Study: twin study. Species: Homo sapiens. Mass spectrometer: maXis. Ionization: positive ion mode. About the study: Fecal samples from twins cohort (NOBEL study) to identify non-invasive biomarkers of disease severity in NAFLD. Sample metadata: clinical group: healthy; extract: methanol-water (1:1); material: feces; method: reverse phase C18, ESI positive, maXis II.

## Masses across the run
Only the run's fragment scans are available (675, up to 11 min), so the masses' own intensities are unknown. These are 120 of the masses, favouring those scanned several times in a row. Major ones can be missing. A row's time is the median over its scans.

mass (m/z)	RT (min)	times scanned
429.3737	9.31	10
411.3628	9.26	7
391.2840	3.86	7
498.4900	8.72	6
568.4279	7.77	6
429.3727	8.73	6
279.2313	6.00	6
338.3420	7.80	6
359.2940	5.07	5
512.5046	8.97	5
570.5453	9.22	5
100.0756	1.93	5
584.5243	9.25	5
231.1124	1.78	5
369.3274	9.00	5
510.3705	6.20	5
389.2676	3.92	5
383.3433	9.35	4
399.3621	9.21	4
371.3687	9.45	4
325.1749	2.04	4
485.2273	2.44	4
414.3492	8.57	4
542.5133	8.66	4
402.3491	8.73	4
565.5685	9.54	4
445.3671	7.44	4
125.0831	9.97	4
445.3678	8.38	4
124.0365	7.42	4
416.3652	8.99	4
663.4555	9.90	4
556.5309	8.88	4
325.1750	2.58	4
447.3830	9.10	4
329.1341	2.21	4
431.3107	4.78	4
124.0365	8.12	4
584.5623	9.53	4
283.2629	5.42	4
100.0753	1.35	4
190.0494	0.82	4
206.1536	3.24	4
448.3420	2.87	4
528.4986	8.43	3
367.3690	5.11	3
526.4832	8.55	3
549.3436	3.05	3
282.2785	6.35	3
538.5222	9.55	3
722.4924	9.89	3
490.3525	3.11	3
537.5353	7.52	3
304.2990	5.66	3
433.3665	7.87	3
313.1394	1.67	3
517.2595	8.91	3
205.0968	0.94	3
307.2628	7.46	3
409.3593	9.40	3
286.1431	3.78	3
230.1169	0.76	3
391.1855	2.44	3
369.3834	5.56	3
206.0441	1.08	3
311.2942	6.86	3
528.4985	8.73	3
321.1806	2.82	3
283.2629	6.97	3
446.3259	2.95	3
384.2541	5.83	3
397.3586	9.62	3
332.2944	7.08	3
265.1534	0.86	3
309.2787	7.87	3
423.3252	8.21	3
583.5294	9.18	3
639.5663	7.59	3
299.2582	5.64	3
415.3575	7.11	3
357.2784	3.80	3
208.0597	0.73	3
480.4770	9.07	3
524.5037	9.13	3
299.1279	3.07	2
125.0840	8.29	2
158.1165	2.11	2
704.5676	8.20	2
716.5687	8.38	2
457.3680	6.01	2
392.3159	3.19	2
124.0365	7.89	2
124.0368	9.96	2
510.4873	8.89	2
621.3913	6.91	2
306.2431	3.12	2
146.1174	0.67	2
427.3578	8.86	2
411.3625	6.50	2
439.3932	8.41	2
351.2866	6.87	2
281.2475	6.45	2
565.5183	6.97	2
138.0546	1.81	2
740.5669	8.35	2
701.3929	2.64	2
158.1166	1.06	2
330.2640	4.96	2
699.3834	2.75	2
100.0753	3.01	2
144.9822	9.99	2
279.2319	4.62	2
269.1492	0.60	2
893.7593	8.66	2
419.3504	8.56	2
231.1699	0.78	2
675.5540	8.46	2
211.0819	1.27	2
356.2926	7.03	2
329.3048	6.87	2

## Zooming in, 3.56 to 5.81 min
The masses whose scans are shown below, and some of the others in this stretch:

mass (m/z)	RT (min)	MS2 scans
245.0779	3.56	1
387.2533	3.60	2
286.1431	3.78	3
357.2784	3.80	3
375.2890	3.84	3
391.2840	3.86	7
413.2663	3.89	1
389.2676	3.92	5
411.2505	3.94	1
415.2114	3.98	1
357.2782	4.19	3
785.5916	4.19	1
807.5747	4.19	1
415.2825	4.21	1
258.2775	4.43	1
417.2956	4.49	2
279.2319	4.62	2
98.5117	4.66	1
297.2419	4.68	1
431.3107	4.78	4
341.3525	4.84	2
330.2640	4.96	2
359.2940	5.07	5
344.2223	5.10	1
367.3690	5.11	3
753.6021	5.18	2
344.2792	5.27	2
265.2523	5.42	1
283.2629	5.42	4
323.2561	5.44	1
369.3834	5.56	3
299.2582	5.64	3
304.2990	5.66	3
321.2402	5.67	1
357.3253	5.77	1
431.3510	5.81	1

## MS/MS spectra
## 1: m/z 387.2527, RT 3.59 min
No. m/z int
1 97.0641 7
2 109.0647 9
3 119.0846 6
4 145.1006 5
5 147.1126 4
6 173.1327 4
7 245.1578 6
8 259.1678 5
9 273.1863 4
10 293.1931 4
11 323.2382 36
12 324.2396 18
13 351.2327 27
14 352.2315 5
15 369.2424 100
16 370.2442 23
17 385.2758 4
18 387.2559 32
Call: The ion is C24H35O4+. Estimated probability 1.00. Class: Steroids and steroid derivatives.
Annotated peaks:
  97.0641: C6H9O+
  109.0647: C7H9O+
  119.0846: C9H11+
  145.1006: C11H13+
  259.1678: C17H23O2+
  323.2382: C23H31O+
  351.2327: C24H31O2+
  369.2424: C24H33O3+
  387.2559: C24H35O4+ precursor

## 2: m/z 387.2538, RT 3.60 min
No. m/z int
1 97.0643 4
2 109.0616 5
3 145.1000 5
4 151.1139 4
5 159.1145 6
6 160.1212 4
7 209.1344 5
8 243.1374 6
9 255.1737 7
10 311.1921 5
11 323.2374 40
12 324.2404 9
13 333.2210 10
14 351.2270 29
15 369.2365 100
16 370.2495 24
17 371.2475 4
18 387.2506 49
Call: The ion is C24H35O4+. This scan alone may not settle the call.

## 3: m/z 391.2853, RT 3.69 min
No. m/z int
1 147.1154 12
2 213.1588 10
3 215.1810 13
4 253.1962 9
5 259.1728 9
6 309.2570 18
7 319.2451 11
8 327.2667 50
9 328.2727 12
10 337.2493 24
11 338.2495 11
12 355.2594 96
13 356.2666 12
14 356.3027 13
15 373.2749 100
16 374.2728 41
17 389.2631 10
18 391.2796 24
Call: The ion is C24H39O4+. This scan alone may not settle the call.

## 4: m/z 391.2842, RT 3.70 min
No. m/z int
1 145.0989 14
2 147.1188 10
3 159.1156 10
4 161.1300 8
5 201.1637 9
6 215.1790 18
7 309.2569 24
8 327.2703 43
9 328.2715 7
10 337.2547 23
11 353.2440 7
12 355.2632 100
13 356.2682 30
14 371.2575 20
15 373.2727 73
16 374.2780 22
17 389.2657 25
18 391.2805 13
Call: The ion is C24H39O4+. Estimated probability 0.95. Class: Steroids and steroid derivatives. This scan alone may not settle the call.
Ranked candidates for C24H38O4 [M+H]+:
  7% 12-Ketolithocholic acid, CC(CCC(=O)O)C1CCC2C3CCC4CC(O)CCC4(C)C3CC(=O)C12C
  5% 3beta-Hydroxy-11-oxo-5beta-cholan-24-oic Acid, CC(CCC(=O)O)C1CCC2C3CCC4CC(O)CCC4(C)C3C(=O)CC12C
  88% something else
Annotated peaks:
  201.1637: C15H21+
  215.1790: C16H23+
  309.2569: C23H33+
  355.2632: C24H35O2+
  373.2727: C24H37O3+
  391.2805: C24H39O4+ precursor

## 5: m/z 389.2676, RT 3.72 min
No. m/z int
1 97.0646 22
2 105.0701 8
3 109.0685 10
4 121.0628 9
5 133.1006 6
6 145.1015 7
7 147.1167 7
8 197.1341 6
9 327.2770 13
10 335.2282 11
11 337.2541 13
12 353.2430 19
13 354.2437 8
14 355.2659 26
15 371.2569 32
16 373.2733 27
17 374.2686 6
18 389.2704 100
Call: The ion is C24H37O4+.

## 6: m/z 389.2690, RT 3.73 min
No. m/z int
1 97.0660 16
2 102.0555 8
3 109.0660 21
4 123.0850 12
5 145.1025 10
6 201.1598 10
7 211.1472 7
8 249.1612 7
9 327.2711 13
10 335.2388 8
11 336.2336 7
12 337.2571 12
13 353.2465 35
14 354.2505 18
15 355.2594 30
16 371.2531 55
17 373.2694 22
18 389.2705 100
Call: The ion is C24H37O4+. This scan alone may not settle the call.

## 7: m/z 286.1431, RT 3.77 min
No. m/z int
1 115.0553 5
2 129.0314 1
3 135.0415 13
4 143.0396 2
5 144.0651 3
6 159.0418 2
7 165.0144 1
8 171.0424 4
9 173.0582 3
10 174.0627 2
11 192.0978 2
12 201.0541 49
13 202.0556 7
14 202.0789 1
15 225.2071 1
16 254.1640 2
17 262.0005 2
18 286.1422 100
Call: The ion is C17H20NO3+. Estimated probability 0.98. Class: Benzodioxoles. This scan alone may not settle the call.
Annotated peaks:
  144.0651: C6H10NO3+
  201.0541: C12H9O3+
  286.1422: C17H20NO3+ precursor

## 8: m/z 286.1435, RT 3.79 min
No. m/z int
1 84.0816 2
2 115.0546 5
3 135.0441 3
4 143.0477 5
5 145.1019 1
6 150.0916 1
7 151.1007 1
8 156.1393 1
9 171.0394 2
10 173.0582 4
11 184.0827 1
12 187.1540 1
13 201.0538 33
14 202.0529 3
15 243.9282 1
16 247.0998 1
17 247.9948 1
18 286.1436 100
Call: The ion is C17H20NO3+. Estimated probability 0.98. Class: Benzodioxoles. This scan alone may not settle the call.
Annotated peaks:
  84.0816: C5H10N+
  115.0546: C9H7+
  135.0441: C8H7O2+
  145.1019: C11H13+
  201.0538: C12H9O3+
  286.1436: C17H20NO3+ precursor

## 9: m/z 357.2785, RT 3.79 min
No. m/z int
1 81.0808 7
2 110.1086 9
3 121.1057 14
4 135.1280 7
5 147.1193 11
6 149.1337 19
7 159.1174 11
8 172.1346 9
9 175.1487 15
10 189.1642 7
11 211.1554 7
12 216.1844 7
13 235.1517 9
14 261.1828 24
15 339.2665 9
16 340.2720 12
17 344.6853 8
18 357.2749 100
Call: Mass differences fit H2O to 339.2665. Low-mass fragments fit 159.1174 C12H15+. No formula scored well. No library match.

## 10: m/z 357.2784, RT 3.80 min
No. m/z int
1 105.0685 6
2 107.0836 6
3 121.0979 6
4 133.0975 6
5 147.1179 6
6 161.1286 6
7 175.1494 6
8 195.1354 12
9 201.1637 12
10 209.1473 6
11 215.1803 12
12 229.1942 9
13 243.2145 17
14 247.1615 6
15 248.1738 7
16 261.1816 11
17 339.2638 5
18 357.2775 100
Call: The ion is C24H37O2+.

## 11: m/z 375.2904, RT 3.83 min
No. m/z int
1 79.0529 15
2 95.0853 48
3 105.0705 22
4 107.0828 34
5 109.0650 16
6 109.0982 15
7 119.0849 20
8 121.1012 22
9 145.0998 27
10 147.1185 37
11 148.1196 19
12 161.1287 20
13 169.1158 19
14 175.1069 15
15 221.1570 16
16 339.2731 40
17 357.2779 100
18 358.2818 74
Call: The ion is C24H39O3+. Some main peaks are unassigned, so the spectrum may be mixed.

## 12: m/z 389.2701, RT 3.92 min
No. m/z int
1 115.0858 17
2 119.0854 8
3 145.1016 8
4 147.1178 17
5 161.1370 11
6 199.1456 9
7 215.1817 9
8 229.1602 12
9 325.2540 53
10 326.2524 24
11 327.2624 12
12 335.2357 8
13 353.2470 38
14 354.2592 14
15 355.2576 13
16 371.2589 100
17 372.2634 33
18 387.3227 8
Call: The ion is C24H37O4+. This scan alone may not settle the call. Estimated probability 0.96.
Ranked candidates for C24H36O4 [M+H]+:
  10% 3,12-Diketocholanic acid, CC(CCC(=O)O)C1CCC2C3CCC4CC(=O)CCC4(C)C3CC(=O)C12C
  4% 3alpha-Hydroxy-12-oxo-5beta-chol-8(14)-en-24-oic Acid, CC(CCC(=O)O)C1CCC2=C3CCC4CC(O)CCC4(C)C3CC(=O)C21C
  3% 7,12-Dioxo-5beta-cholan-24-oic acid, CC(CCC(=O)O)C1CCC2C3C(=O)CC4CCCCC4(C)C3CC(=O)C12C
  83% something else
Annotated peaks:
  119.0854: C9H11+
  145.1016: C11H13+
  325.2540: C23H33O+
  335.2357: C24H31O+
  353.2470: C24H33O2+
  371.2589: C24H35O3+

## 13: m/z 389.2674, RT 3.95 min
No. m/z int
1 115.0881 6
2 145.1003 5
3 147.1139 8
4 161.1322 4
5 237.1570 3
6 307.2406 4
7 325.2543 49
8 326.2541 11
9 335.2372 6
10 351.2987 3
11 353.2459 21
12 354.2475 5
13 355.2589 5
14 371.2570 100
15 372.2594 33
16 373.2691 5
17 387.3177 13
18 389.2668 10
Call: The ion is C24H37O4+. This scan alone may not settle the call. Estimated probability 0.92.
Ranked candidates for C24H36O4 [M+H]+:
  22% 3,12-Diketocholanic acid, CC(CCC(=O)O)C1CCC2C3CCC4CC(=O)CCC4(C)C3CC(=O)C12C
  78% something else
Annotated peaks:
  145.1003: C11H13+
  307.2406: C23H31+
  325.2543: C23H33O+
  335.2372: C24H31O+
  353.2459: C24H33O2+
  371.2570: C24H35O3+
  389.2668: C24H37O4+ precursor

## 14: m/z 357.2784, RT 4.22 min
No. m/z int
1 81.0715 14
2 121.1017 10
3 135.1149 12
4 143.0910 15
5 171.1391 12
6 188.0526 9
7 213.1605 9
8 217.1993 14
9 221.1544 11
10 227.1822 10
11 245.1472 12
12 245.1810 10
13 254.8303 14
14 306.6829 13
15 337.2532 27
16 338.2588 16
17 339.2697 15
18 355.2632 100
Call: The ion is C24H37O2+.

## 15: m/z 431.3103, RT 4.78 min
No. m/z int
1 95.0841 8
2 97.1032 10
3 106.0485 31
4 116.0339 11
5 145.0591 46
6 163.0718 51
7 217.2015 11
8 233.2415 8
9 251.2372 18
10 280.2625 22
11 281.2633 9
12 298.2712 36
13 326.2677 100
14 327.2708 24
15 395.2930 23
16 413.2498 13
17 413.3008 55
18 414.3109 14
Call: Best ion formula, uncertain: C22H43N2O6+. This scan alone may not settle the call. Estimated probability 0.80.
Annotated peaks:
  116.0339: C4H6NO3+
  163.0718: C5H11N2O4+
  251.2372: C17H31O+
  280.2625: C18H34NO+
  326.2677: C19H36NO3+
  413.3008: C22H41N2O5+

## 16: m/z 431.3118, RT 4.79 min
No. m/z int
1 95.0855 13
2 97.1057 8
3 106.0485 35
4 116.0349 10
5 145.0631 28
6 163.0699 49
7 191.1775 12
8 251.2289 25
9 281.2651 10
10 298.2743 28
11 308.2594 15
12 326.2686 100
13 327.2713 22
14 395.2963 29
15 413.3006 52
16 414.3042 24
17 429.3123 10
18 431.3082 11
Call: Best ion formula, uncertain: C27H43O4+. This scan alone may not settle the call. Some main peaks are unassigned, so the spectrum may be mixed.

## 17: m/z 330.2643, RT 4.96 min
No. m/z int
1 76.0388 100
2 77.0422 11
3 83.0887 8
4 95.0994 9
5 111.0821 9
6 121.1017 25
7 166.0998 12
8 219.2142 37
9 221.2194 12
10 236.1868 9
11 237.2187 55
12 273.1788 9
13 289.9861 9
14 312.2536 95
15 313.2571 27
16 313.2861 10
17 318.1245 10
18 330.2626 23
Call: Tentatively 3-hydroxyhexadecanoyl glycine, CCCCCCCCCCCCCC(O)CC(=O)NCC(=O)O or a related isomer (C18H35NO4, [M+H]+). This scan alone may not settle the call. Estimated probability 0.52.
Ranked candidates for C18H35NO4 [M+H]+:
  22% 3-hydroxyhexadecanoyl glycine, CCCCCCCCCCCCCC(O)CC(=O)NCC(=O)O
  78% something else
Annotated peaks:
  76.0388: C2H6NO2+
  121.1017: C9H13+
  166.0998: C10H14O2+•
  236.1868: C11H26NO4+
  312.2536: C18H34NO3+
  330.2626: C18H36NO4+ precursor

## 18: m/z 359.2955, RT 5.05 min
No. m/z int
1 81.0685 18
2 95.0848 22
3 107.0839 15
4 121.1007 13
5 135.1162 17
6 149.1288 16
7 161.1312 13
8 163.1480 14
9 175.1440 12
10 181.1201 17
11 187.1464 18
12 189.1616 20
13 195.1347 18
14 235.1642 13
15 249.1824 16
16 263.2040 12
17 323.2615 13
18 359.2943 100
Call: The ion is C24H39O2+. This scan alone may not settle the call.

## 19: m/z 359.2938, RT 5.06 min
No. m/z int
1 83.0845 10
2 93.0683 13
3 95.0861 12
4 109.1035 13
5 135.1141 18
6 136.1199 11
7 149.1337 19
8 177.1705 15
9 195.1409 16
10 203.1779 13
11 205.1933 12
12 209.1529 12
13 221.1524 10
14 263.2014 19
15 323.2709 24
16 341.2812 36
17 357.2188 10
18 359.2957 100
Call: The ion is C24H39O2+.

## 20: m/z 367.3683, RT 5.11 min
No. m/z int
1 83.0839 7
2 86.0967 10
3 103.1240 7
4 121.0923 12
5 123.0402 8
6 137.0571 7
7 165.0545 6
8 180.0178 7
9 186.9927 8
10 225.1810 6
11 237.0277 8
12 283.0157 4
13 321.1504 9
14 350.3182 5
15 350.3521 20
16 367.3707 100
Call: Best ion formula, uncertain: C23H47N2O+. This scan alone may not settle the call.

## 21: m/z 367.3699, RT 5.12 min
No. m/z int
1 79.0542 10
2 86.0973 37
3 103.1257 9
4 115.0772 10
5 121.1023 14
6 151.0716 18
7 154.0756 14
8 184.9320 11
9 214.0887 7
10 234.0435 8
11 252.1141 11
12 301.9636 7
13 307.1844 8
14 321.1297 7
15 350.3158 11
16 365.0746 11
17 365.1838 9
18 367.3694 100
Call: Best ion formula, uncertain: C23H47N2O+. This scan alone may not settle the call.

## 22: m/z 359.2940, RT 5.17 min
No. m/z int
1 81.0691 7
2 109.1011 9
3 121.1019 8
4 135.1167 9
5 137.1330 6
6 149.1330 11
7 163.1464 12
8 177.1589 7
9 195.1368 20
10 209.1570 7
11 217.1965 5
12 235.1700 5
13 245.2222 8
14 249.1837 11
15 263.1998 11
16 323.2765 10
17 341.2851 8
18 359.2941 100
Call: Tentatively Lithocholic acid, CC(CCC(=O)O)C1CCC2C3CCC4CC(O)CCC4(C)C3CCC12C or a related isomer (C24H40O3, [M+H-H2O]+). Estimated probability 0.56. Class: Steroids and steroid derivatives.
Ranked candidates for C24H40O3 [M+H-H2O]+:
  4% CC(CCC(=O)O)C1CCC2C3CCC4(O)CCCCC4(C)C3CCC12C
  4% Lithocholic acid, CC(CCC(=O)O)C1CCC2C3CCC4CC(O)CCC4(C)C3CCC12C
  3% CC(CCC(=O)O)C1CCC2C3CCC4CCCC(O)C4(C)C3CCC12C
  89% something else
Annotated peaks:
  81.0691: C6H9+
  109.1011: C8H13+
  121.1019: C9H13+
  135.1167: C10H15+
  137.1330: C10H17+
  149.1330: C11H17+
  195.1368: C12H19O2+
  235.1700: C15H23O2+
  249.1837: C16H25O2+
  263.1998: C17H27O2+
  341.2851: C24H37O+
  359.2941: C24H39O2+ precursor

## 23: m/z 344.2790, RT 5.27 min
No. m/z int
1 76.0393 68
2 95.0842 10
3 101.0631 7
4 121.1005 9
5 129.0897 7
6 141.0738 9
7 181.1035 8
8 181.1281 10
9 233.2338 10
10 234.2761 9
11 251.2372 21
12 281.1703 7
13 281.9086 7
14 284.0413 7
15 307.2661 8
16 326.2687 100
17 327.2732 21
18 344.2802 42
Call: The ion is C19H38NO4+. Estimated probability 1.00.
Annotated peaks:
  76.0393: C2H6NO2+
  121.1005: C9H13+
  251.2372: C17H31O+
  326.2687: C19H36NO3+
  344.2802: C19H38NO4+ precursor

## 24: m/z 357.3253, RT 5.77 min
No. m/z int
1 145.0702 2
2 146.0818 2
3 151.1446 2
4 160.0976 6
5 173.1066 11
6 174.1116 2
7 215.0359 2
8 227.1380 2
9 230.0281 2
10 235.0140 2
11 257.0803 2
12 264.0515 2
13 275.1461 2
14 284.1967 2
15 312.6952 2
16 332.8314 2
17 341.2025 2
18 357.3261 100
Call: Best ion formula, uncertain: C24H41N2+.

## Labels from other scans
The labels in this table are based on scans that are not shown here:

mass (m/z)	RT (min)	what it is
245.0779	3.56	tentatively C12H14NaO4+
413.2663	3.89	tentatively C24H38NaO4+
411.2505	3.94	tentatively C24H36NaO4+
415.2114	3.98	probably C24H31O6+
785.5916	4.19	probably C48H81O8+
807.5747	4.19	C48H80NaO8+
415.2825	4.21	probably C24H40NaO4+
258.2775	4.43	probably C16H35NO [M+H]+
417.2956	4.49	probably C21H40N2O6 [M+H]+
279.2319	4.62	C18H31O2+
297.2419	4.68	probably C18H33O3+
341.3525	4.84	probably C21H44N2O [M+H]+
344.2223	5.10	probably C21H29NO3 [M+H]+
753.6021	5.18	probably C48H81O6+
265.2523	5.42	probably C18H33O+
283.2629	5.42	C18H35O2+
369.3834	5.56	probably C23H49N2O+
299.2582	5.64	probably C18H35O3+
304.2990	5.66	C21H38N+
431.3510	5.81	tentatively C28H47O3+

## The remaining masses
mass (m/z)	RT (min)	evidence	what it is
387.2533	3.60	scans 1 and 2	C24H35O4+
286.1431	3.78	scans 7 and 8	probably C17H20NO3+
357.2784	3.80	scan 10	probably C24H37O2+
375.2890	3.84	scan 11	probably C24H39O3+ (the spectrum may be mixed)
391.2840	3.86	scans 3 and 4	probably C24H39O4+
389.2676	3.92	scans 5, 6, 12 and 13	probably C24H37O4+
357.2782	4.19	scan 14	probably C24H37O2+
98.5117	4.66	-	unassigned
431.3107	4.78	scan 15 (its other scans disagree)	tentatively C22H43N2O6+
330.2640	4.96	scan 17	tentatively 3-hydroxyhexadecanoyl glycine or an isomer, C18H35NO4 [M+H]+
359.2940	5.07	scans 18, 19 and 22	tentatively Lithocholic acid or an isomer, C24H40O3 [M+H-H2O]+
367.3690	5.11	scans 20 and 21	tentatively C23H47N2O+
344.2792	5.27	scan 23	C19H38NO4+
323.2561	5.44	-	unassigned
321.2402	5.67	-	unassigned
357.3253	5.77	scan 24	tentatively C24H41N2+